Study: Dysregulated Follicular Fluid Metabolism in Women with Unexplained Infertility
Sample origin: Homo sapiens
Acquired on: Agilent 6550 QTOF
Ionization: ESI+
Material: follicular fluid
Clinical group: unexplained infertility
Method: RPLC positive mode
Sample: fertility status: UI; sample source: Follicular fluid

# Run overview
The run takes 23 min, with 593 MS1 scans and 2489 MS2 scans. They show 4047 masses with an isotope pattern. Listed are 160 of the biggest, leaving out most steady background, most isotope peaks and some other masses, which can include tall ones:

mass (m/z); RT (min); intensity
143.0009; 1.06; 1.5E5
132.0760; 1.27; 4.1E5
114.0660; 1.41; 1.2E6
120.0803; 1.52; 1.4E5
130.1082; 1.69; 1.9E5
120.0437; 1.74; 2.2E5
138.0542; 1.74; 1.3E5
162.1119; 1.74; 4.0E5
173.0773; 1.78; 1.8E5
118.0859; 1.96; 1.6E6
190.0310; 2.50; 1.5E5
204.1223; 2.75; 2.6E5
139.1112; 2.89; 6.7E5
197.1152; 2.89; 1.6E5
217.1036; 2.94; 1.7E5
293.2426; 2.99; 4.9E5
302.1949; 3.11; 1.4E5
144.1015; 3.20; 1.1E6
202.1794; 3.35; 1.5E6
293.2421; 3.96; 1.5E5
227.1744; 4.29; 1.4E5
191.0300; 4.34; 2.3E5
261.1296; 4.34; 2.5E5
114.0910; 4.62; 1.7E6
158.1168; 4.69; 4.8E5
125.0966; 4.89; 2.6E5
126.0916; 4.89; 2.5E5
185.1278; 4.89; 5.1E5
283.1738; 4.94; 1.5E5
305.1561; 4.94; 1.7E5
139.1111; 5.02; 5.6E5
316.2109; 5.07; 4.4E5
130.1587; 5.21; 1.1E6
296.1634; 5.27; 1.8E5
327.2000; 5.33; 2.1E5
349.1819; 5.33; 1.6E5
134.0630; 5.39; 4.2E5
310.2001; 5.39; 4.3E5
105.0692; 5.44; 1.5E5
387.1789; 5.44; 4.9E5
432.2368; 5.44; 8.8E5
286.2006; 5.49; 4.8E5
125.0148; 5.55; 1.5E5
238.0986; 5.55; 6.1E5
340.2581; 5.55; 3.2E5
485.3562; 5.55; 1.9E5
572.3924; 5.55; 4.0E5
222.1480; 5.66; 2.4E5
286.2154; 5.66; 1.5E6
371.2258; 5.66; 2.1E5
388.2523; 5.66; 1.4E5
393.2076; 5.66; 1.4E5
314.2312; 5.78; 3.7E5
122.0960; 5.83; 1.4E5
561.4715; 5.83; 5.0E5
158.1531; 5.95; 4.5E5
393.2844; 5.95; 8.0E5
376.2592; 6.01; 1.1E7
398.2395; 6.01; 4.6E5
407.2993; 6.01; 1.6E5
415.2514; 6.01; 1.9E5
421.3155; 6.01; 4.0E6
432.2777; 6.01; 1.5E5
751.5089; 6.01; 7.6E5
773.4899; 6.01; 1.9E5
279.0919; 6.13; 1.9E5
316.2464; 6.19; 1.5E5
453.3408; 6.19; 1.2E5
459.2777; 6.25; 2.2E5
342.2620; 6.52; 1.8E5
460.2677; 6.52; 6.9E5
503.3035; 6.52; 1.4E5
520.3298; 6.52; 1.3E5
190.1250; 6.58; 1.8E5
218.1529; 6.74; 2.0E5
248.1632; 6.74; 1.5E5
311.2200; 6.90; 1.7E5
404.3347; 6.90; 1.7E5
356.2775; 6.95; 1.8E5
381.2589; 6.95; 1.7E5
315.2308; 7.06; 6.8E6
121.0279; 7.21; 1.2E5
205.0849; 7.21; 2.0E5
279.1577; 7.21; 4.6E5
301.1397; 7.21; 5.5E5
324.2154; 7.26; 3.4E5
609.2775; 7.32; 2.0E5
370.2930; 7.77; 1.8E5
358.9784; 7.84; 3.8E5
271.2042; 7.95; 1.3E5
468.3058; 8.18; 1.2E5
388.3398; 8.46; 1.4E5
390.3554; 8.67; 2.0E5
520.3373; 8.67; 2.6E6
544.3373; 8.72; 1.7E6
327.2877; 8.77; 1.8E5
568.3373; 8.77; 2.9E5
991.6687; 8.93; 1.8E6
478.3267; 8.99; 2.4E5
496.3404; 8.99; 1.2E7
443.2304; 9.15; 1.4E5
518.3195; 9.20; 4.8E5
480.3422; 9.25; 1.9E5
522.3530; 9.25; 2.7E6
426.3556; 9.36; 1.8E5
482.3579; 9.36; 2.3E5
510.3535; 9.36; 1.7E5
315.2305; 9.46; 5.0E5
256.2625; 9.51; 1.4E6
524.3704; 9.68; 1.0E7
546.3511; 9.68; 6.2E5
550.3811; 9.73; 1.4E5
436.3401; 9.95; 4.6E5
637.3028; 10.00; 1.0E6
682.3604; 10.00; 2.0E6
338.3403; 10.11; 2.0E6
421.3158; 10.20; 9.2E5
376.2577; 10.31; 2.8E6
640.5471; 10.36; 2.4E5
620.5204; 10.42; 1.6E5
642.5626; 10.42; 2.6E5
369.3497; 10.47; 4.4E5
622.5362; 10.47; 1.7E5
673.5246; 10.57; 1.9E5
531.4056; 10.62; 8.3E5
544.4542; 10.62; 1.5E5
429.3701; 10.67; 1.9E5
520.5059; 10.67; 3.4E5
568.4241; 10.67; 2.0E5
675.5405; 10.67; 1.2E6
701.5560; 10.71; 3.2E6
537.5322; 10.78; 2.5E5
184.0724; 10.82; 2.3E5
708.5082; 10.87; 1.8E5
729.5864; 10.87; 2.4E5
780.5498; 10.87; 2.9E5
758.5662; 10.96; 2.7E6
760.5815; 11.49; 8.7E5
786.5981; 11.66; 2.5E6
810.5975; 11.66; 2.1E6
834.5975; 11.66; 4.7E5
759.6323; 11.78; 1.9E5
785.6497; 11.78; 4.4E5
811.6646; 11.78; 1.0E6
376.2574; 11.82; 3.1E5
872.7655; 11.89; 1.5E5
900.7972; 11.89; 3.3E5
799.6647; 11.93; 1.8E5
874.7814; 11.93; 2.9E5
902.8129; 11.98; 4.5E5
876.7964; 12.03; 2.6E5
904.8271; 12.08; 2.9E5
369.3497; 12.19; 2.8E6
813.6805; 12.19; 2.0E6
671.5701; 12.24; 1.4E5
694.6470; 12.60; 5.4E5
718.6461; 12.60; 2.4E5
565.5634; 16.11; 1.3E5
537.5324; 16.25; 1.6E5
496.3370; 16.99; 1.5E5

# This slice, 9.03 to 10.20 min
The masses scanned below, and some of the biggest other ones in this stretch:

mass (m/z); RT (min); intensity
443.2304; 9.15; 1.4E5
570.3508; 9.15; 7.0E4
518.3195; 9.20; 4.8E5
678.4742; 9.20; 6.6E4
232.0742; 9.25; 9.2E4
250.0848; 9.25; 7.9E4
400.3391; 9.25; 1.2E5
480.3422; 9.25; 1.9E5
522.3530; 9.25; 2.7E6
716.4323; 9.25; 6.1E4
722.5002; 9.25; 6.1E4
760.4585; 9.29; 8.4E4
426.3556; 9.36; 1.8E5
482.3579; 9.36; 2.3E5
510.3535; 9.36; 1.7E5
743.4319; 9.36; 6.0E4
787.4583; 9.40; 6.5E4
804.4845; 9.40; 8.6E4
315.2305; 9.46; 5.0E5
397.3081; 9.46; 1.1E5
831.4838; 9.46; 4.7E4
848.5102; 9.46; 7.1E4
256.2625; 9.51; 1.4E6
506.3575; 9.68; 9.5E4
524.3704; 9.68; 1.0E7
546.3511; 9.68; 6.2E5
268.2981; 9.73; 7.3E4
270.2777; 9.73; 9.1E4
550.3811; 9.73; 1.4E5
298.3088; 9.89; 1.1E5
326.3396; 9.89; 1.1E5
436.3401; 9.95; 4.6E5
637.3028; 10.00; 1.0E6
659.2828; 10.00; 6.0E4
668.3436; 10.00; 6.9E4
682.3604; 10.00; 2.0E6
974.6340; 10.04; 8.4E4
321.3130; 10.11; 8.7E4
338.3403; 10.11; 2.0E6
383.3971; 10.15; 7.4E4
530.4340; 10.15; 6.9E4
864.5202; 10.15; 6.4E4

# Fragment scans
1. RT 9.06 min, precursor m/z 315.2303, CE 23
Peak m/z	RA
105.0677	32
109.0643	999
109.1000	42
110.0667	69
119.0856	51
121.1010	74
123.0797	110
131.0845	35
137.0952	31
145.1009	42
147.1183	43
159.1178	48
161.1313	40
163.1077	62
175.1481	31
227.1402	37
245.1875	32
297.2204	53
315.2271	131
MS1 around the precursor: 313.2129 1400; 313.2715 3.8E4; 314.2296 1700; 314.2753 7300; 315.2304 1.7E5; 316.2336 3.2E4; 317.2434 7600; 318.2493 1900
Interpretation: Tentatively progesterone, CC(=O)C1CCC2C3CCC4=CC(=O)CCC4(C)C3CCC12C (C21H30O2, [M+H]+). Estimated probability 0.58. Class: Steroids and steroid derivatives.
Peak formulas, by exact mass: 109.0643 C7H9O+ | 109.1000 C8H13+ | 119.0856 C9H11+ | 121.1010 C9H13+ | 123.0797 C8H11O+ | 145.1009 C11H13+ | 297.2204 C21H29O+ (loss of H2O) | 315.2271 C21H31O2+ precursor
Ranked candidates for C21H30O2 [M+H]+: progesterone, CC(=O)C1CCC2C3CCC4=CC(=O)CCC4(C)C3CCC12C (58%) | C=C1CCC(O)CC1=CC=C1CCCC2(C)C(C(C)=O)CCC12 (8%) | CC(=O)C1CCC2C1CCC1(C)C2CCC2=CC(=O)CCC21C (7%) | CC(C)C12CCC3C(CCC4=CC(=O)CCC43C)C1CCC2=O (4%) | something else (23%)

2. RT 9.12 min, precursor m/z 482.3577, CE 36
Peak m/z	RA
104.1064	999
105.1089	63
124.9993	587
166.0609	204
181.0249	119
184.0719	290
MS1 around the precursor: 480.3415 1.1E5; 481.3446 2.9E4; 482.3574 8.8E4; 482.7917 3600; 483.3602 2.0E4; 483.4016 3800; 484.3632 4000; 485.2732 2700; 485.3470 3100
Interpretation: [M+H]+ of C24H52NO6P. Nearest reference: LPC O-16:0; the fit is partial. (ether lysophosphatidylcholine).
Peak formulas, by exact mass: 104.1064 C5H14NO+ | 124.9993 C2H6O4P+ | 181.0249 C5H10O5P+ | 184.0719 C5H15NO4P+

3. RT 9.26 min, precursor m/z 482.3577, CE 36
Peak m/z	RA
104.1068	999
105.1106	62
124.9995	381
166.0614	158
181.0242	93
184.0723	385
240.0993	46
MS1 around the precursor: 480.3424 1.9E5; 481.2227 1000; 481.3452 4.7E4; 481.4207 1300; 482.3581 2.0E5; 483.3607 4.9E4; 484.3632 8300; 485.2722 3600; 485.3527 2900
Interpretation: LPC O-16:0, C24H52NO6P, [M+H]+ (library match). Belongs to ether lysophosphatidylcholine.
Peak formulas, by exact mass: 104.1068 C5H14NO+ | 124.9995 C2H6O4P+ | 181.0242 C5H10O5P+ | 184.0723 C5H15NO4P+

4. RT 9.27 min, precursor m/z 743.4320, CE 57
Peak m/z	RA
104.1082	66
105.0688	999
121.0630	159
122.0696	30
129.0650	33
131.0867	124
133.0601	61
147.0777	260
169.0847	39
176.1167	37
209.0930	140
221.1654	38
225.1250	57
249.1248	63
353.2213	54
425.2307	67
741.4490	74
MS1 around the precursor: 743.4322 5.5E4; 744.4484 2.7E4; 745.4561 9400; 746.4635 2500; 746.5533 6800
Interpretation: Formula only (level 4): C36H55FN10O6, [M+H]+.
Peak formulas, by exact mass: 105.0688 C8H9+ | 131.0867 C7H12FO+ | 133.0601 C4H9N2O3+

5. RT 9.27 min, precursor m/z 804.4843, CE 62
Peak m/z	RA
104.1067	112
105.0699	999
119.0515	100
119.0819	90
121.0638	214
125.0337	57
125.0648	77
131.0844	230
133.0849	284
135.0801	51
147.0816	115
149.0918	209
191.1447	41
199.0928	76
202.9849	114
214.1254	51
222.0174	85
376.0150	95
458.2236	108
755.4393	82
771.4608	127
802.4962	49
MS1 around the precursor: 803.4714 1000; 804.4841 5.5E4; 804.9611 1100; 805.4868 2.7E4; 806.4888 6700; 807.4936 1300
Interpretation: Tentative composition C44H70NO12+. Estimated probability 0.53.
Peak formulas, by exact mass: 104.1067 C5H14NO+ | 105.0699 C8H9+ | 121.0638 C8H9O+ | 131.0844 C10H11+ | 135.0801 C9H11O+

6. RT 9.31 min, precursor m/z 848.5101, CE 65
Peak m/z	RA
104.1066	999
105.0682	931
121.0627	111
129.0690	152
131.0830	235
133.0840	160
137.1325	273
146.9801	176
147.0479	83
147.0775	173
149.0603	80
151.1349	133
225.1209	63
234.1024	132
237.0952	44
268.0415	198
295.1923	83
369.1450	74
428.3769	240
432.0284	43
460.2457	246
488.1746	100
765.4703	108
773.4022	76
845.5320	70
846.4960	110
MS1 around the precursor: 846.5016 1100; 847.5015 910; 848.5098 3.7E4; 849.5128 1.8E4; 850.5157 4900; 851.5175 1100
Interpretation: Low-mass fragments fit 129.0690 C10H9+, 104.1066 C5H14NO+.

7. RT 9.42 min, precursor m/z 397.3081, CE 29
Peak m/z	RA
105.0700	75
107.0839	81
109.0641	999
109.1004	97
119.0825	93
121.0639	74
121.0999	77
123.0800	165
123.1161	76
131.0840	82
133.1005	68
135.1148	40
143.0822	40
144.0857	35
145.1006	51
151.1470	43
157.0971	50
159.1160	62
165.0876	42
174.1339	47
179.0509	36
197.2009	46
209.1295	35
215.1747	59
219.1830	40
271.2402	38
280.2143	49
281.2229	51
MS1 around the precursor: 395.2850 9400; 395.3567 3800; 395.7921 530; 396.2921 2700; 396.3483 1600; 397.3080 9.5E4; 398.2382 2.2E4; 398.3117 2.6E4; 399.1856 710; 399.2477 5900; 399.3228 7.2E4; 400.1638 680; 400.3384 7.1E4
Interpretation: Composition C27H41O2+; not identified further. Estimated probability 0.90. Class: Steroids and steroid derivatives.
Peak formulas, by exact mass: 105.0700 C8H9+ | 107.0839 C8H11+ | 109.0641 C7H9O+ | 109.1004 C8H13+ | 121.0639 C8H9O+ | 121.0999 C9H13+ | 123.0800 C8H11O+ | 123.1161 C9H15+ | 131.0840 C10H11+ | 133.1005 C10H13+ | 145.1006 C11H13+ | 151.1470 C11H19+ | 159.1160 C12H15+

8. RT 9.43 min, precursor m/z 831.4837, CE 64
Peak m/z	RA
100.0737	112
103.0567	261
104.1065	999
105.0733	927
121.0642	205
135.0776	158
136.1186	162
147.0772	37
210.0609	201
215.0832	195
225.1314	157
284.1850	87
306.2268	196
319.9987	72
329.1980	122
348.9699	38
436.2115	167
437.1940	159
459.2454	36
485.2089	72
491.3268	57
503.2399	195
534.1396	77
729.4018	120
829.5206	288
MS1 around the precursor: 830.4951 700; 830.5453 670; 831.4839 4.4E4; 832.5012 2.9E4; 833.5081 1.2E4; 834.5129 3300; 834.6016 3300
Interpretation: Low-mass fragments fit 121.0642 C8H9O+, 104.1065 C5H14NO+.

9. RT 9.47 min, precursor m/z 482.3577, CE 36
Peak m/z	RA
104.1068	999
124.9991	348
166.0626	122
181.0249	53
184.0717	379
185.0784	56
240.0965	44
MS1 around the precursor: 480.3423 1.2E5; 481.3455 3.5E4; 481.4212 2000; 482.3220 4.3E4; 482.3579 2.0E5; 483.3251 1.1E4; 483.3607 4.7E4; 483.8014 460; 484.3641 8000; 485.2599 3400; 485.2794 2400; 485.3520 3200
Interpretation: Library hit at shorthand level: LPC O-16:0 | C24H52NO6P | [M+H]+. Could also be PC O-16:0. Compound class: ether lysophosphatidylcholine.
Peak formulas, by exact mass: 104.1068 C5H14NO+ | 124.9991 C2H6O4P+ | 181.0249 C5H10O5P+ | 184.0717 C5H15NO4P+

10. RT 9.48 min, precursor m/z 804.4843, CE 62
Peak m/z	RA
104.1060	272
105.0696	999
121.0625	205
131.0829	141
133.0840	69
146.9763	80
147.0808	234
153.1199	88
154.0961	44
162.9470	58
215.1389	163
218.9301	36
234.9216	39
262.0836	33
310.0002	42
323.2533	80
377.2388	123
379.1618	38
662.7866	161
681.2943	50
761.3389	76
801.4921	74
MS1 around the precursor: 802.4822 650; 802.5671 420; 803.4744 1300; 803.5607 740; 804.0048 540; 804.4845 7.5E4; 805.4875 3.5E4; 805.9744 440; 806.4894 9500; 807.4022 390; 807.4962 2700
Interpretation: Low-mass fragments fit 105.0696 C8H9+, 104.1060 C5H14NO+.

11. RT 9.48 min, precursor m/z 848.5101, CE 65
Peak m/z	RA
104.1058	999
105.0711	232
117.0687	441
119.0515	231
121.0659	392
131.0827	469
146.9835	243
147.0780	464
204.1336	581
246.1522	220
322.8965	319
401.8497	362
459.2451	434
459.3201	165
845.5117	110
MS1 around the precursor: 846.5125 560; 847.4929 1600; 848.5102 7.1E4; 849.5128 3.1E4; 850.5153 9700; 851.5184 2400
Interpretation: Low-mass fragments fit 117.0687 C9H9+, 104.1058 C5H14NO+.

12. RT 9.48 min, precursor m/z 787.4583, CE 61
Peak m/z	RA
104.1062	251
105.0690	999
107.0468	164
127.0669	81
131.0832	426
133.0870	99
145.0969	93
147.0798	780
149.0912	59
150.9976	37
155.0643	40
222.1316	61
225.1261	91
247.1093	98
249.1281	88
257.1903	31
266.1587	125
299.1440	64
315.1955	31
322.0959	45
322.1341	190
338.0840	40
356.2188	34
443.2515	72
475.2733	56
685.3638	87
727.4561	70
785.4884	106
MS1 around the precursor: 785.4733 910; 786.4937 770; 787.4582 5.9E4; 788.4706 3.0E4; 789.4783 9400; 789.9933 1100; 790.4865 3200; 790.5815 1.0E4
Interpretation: Low-mass fragments fit 149.0912 C5H13N2O3+, 105.0690 C8H9+, 104.1062 C5H14NO+.

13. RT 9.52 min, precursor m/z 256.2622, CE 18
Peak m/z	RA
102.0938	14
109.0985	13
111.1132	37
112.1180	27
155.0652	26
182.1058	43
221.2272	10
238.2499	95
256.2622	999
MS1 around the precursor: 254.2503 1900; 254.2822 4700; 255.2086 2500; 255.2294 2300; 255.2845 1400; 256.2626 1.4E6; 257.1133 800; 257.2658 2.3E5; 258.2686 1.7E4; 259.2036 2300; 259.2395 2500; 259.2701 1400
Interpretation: Composition C16H34NO+; not identified further. This scan alone may not settle the call.

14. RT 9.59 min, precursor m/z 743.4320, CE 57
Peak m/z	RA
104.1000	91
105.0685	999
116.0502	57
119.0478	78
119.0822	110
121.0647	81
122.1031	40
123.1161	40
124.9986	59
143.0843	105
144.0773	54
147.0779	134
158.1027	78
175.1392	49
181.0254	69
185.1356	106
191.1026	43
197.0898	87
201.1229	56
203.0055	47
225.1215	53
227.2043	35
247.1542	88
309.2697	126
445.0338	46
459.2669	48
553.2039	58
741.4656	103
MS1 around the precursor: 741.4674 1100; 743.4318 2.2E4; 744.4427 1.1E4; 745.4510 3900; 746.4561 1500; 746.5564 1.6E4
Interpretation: Low-mass fragments fit 143.0843 C11H11+, 121.0647 C8H9O+, 105.0685 C8H9+.

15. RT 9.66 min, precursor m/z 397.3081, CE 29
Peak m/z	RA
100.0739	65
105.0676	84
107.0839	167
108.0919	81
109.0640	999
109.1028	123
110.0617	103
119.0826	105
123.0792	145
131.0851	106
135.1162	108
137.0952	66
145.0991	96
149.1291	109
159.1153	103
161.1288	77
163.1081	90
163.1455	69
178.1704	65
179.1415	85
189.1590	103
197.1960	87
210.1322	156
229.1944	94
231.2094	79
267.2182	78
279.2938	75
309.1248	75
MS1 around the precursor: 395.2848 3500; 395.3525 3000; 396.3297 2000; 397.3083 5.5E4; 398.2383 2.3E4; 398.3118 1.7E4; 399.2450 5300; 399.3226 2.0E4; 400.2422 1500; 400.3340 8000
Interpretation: Tentative composition C27H41O2+. Estimated probability 0.83. Class: Steroids and steroid derivatives.
Peak formulas, by exact mass: 107.0839 C8H11+ | 109.0640 C7H9O+ | 123.0792 C8H11O+ | 131.0851 C10H11+ | 135.1162 C10H15+ | 137.0952 C9H13O+ | 159.1153 C12H15+ | 179.1415 C12H19O+ | 229.1944 C17H25+ | 231.2094 C17H27+

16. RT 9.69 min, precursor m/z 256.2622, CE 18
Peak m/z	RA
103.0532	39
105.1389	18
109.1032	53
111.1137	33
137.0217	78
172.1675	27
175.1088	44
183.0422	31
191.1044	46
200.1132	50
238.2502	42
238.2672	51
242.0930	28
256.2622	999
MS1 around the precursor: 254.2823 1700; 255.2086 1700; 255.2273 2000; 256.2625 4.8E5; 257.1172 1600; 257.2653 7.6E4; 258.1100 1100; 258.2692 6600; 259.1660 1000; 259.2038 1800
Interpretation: Tentative composition C16H34NO+.

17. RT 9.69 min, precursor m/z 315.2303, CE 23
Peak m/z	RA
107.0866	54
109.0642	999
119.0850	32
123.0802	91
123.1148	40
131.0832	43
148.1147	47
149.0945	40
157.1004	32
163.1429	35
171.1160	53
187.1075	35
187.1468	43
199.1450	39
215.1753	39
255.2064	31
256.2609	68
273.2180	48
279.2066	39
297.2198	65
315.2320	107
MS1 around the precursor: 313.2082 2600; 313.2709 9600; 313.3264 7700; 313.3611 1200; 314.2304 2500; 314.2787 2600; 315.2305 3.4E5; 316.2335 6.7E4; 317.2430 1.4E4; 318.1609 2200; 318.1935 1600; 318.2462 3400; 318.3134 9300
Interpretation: Tentatively progesterone, CC(=O)C1CCC2C3CCC4=CC(=O)CCC4(C)C3CCC12C (C21H30O2, [M+H]+). Estimated probability 0.57. Class: Steroids and steroid derivatives.
Peak formulas, by exact mass: 109.0642 C7H9O+ | 123.0802 C8H11O+ | 149.0945 C10H13O+ | 171.1160 C13H15+ | 187.1468 C14H19+ | 297.2198 C21H29O+ (loss of H2O) | 315.2320 C21H31O2+ precursor
Ranked candidates for C21H30O2 [M+H]+: progesterone, CC(=O)C1CCC2C3CCC4=CC(=O)CCC4(C)C3CCC12C (57%) | C=C1CCC(O)CC1=CC=C1CCCC2(C)C(C(C)=O)CCC12 (8%) | CC(=O)C1CCC2C1CCC1(C)C2CCC2=CC(=O)CCC21C (7%) | CC(C)C12CCC3C(CCC4=CC(=O)CCC43C)C1CCC2=O (4%) | something else (24%)

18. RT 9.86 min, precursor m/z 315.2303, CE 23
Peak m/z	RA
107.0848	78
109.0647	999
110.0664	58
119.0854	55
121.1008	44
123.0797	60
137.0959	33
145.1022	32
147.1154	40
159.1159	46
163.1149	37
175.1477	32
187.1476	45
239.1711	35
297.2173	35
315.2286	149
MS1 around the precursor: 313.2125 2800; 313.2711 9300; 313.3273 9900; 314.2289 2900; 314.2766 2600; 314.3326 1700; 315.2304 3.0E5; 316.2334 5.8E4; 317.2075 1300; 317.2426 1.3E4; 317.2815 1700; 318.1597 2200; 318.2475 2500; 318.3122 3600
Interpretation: Tentatively progesterone, CC(=O)C1CCC2C3CCC4=CC(=O)CCC4(C)C3CCC12C (C21H30O2, [M+H]+). Estimated probability 0.58. Class: Steroids and steroid derivatives.
Peak formulas, by exact mass: 107.0848 C8H11+ | 109.0647 C7H9O+ | 119.0854 C9H11+ | 121.1008 C9H13+ | 123.0797 C8H11O+ | 147.1154 C11H15+ | 159.1159 C12H15+ | 187.1476 C14H19+ | 315.2286 C21H31O2+ precursor
Ranked candidates for C21H30O2 [M+H]+: progesterone, CC(=O)C1CCC2C3CCC4=CC(=O)CCC4(C)C3CCC12C (58%) | C=C1CCC(O)CC1=CC=C1CCCC2(C)C(C(C)=O)CCC12 (8%) | CC(=O)C1CCC2C1CCC1(C)C2CCC2=CC(=O)CCC21C (7%) | CC(C)C12CCC3C(CCC4=CC(=O)CCC43C)C1CCC2=O (4%) | something else (23%)

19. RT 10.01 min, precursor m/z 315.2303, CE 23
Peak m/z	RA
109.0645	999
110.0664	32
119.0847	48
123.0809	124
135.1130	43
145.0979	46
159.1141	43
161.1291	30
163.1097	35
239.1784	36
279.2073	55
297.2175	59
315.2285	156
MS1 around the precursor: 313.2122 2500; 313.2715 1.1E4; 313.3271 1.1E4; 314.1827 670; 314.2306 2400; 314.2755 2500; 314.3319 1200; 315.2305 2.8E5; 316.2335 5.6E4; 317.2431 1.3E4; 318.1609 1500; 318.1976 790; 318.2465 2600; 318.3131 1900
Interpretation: [M+H]+ of C21H30O2; a weak lead is progesterone, CC(=O)C1CCC2C3CCC4=CC(=O)CCC4(C)C3CCC12C or something close to it. Estimated probability 0.67. Class: Steroids and steroid derivatives. This scan alone may not settle the call.
Peak formulas, by exact mass: 109.0645 C7H9O+ | 119.0847 C9H11+ | 315.2285 C21H31O2+ precursor
Ranked candidates for C21H30O2 [M+H]+: progesterone, CC(=O)C1CCC2C3CCC4=CC(=O)CCC4(C)C3CCC12C (47%) | CC(=O)C1CCC2C1CCC1(C)C2CCC2=CC(=O)CCC21C (14%) | C=C1CCC(O)CC1=CC=C1CCCC2(C)C(C(C)=O)CCC12 (9%) | CC(C)C12CCC3C(CCC4=CC(=O)CCC43C)C1CCC2=O (5%) | CC(=O)C1CCC2C3CCC4=CCC(=O)CC4(C)C3CCC12C (3%) | something else (22%)

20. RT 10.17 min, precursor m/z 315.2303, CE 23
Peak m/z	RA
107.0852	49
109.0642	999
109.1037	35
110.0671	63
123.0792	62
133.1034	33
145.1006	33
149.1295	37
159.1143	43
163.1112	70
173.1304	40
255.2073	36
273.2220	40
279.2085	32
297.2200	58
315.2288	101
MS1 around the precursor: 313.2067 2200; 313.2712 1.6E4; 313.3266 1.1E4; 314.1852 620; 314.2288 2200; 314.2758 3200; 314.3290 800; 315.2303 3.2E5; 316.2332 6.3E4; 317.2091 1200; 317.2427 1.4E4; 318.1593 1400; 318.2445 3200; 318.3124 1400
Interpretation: Tentatively progesterone, CC(=O)C1CCC2C3CCC4=CC(=O)CCC4(C)C3CCC12C (C21H30O2, [M+H]+). Estimated probability 0.58. Class: Steroids and steroid derivatives.
Peak formulas, by exact mass: 107.0852 C8H11+ | 109.0642 C7H9O+ | 123.0792 C8H11O+ | 163.1112 C11H15O+ | 297.2200 C21H29O+ (loss of H2O) | 315.2288 C21H31O2+ precursor
Ranked candidates for C21H30O2 [M+H]+: progesterone, CC(=O)C1CCC2C3CCC4=CC(=O)CCC4(C)C3CCC12C (58%) | C=C1CCC(O)CC1=CC=C1CCCC2(C)C(C(C)=O)CCC12 (8%) | CC(=O)C1CCC2C1CCC1(C)C2CCC2=CC(=O)CCC21C (7%) | CC(C)C12CCC3C(CCC4=CC(=O)CCC43C)C1CCC2=O (4%) | something else (23%)

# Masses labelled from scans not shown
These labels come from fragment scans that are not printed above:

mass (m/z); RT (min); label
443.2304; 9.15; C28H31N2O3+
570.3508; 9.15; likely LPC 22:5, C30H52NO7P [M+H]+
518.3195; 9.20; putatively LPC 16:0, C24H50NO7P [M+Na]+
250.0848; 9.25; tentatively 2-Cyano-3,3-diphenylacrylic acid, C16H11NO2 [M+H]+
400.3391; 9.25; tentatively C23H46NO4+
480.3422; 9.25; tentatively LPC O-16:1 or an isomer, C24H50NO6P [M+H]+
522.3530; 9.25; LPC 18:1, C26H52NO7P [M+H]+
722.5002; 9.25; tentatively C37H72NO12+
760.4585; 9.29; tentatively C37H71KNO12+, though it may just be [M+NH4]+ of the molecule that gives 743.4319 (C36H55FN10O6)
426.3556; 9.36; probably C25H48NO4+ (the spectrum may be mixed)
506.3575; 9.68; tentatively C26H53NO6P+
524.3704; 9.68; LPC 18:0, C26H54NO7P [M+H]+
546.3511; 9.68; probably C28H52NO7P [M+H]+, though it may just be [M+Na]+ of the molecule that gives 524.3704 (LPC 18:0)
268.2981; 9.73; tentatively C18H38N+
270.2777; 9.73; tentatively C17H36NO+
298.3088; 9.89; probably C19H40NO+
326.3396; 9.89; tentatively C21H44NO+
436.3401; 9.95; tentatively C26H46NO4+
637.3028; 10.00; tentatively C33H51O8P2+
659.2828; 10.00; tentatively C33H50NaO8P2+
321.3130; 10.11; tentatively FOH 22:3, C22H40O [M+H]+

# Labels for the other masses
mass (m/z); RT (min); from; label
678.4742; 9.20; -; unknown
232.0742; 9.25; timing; probably [M+H-H2O]+ of the molecule that gives 250.0848 (tentatively 2-Cyano-3,3-diphenylacrylic acid)
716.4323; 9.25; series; likely a PEG-type polymer or detergent, one of a series 44.026 Da apart in neutral mass
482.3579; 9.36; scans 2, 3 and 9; putatively LPC O-16:0, C24H52NO6P [M+H]+
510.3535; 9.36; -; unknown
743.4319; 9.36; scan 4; probably C36H55FN10O6 [M+H]+
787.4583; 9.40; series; likely a PEG-type polymer or detergent, one of a series 44.026 Da apart in neutral mass
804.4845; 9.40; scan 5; tentatively C44H70NO12+, in a PEG-type series, so probably a contaminant
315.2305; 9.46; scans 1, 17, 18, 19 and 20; tentatively progesterone, C21H30O2 [M+H]+
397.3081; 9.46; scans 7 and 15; C27H41O2+
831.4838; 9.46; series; likely a PEG-type polymer or detergent, one of a series 44.026 Da apart in neutral mass
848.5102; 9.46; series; likely a PEG-type polymer or detergent, one of a series 44.026 Da apart in neutral mass
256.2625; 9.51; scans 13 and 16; probably C16H34NO+
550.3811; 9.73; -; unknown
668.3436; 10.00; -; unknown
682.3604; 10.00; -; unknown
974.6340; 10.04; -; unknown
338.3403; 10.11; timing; probably [M+NH4]+ of the molecule that gives 321.3130 (tentatively FOH 22:3)
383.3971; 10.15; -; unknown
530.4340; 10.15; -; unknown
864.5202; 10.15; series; likely a PEG-type polymer or detergent, one of a series 44.026 Da apart in neutral mass

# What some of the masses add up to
- At 9.25 min, 2 masses probably come from one molecule, tentatively 2-Cyano-3,3-diphenylacrylic acid (C16H11NO2): 250.0848 [M+H]+ and 232.0742 [M+H-H2O]+.
- At 10.11 min, 2 masses probably come from one molecule, tentatively FOH 22:3 (C22H40O): 321.3130 [M+H]+ and 338.3403 [M+NH4]+.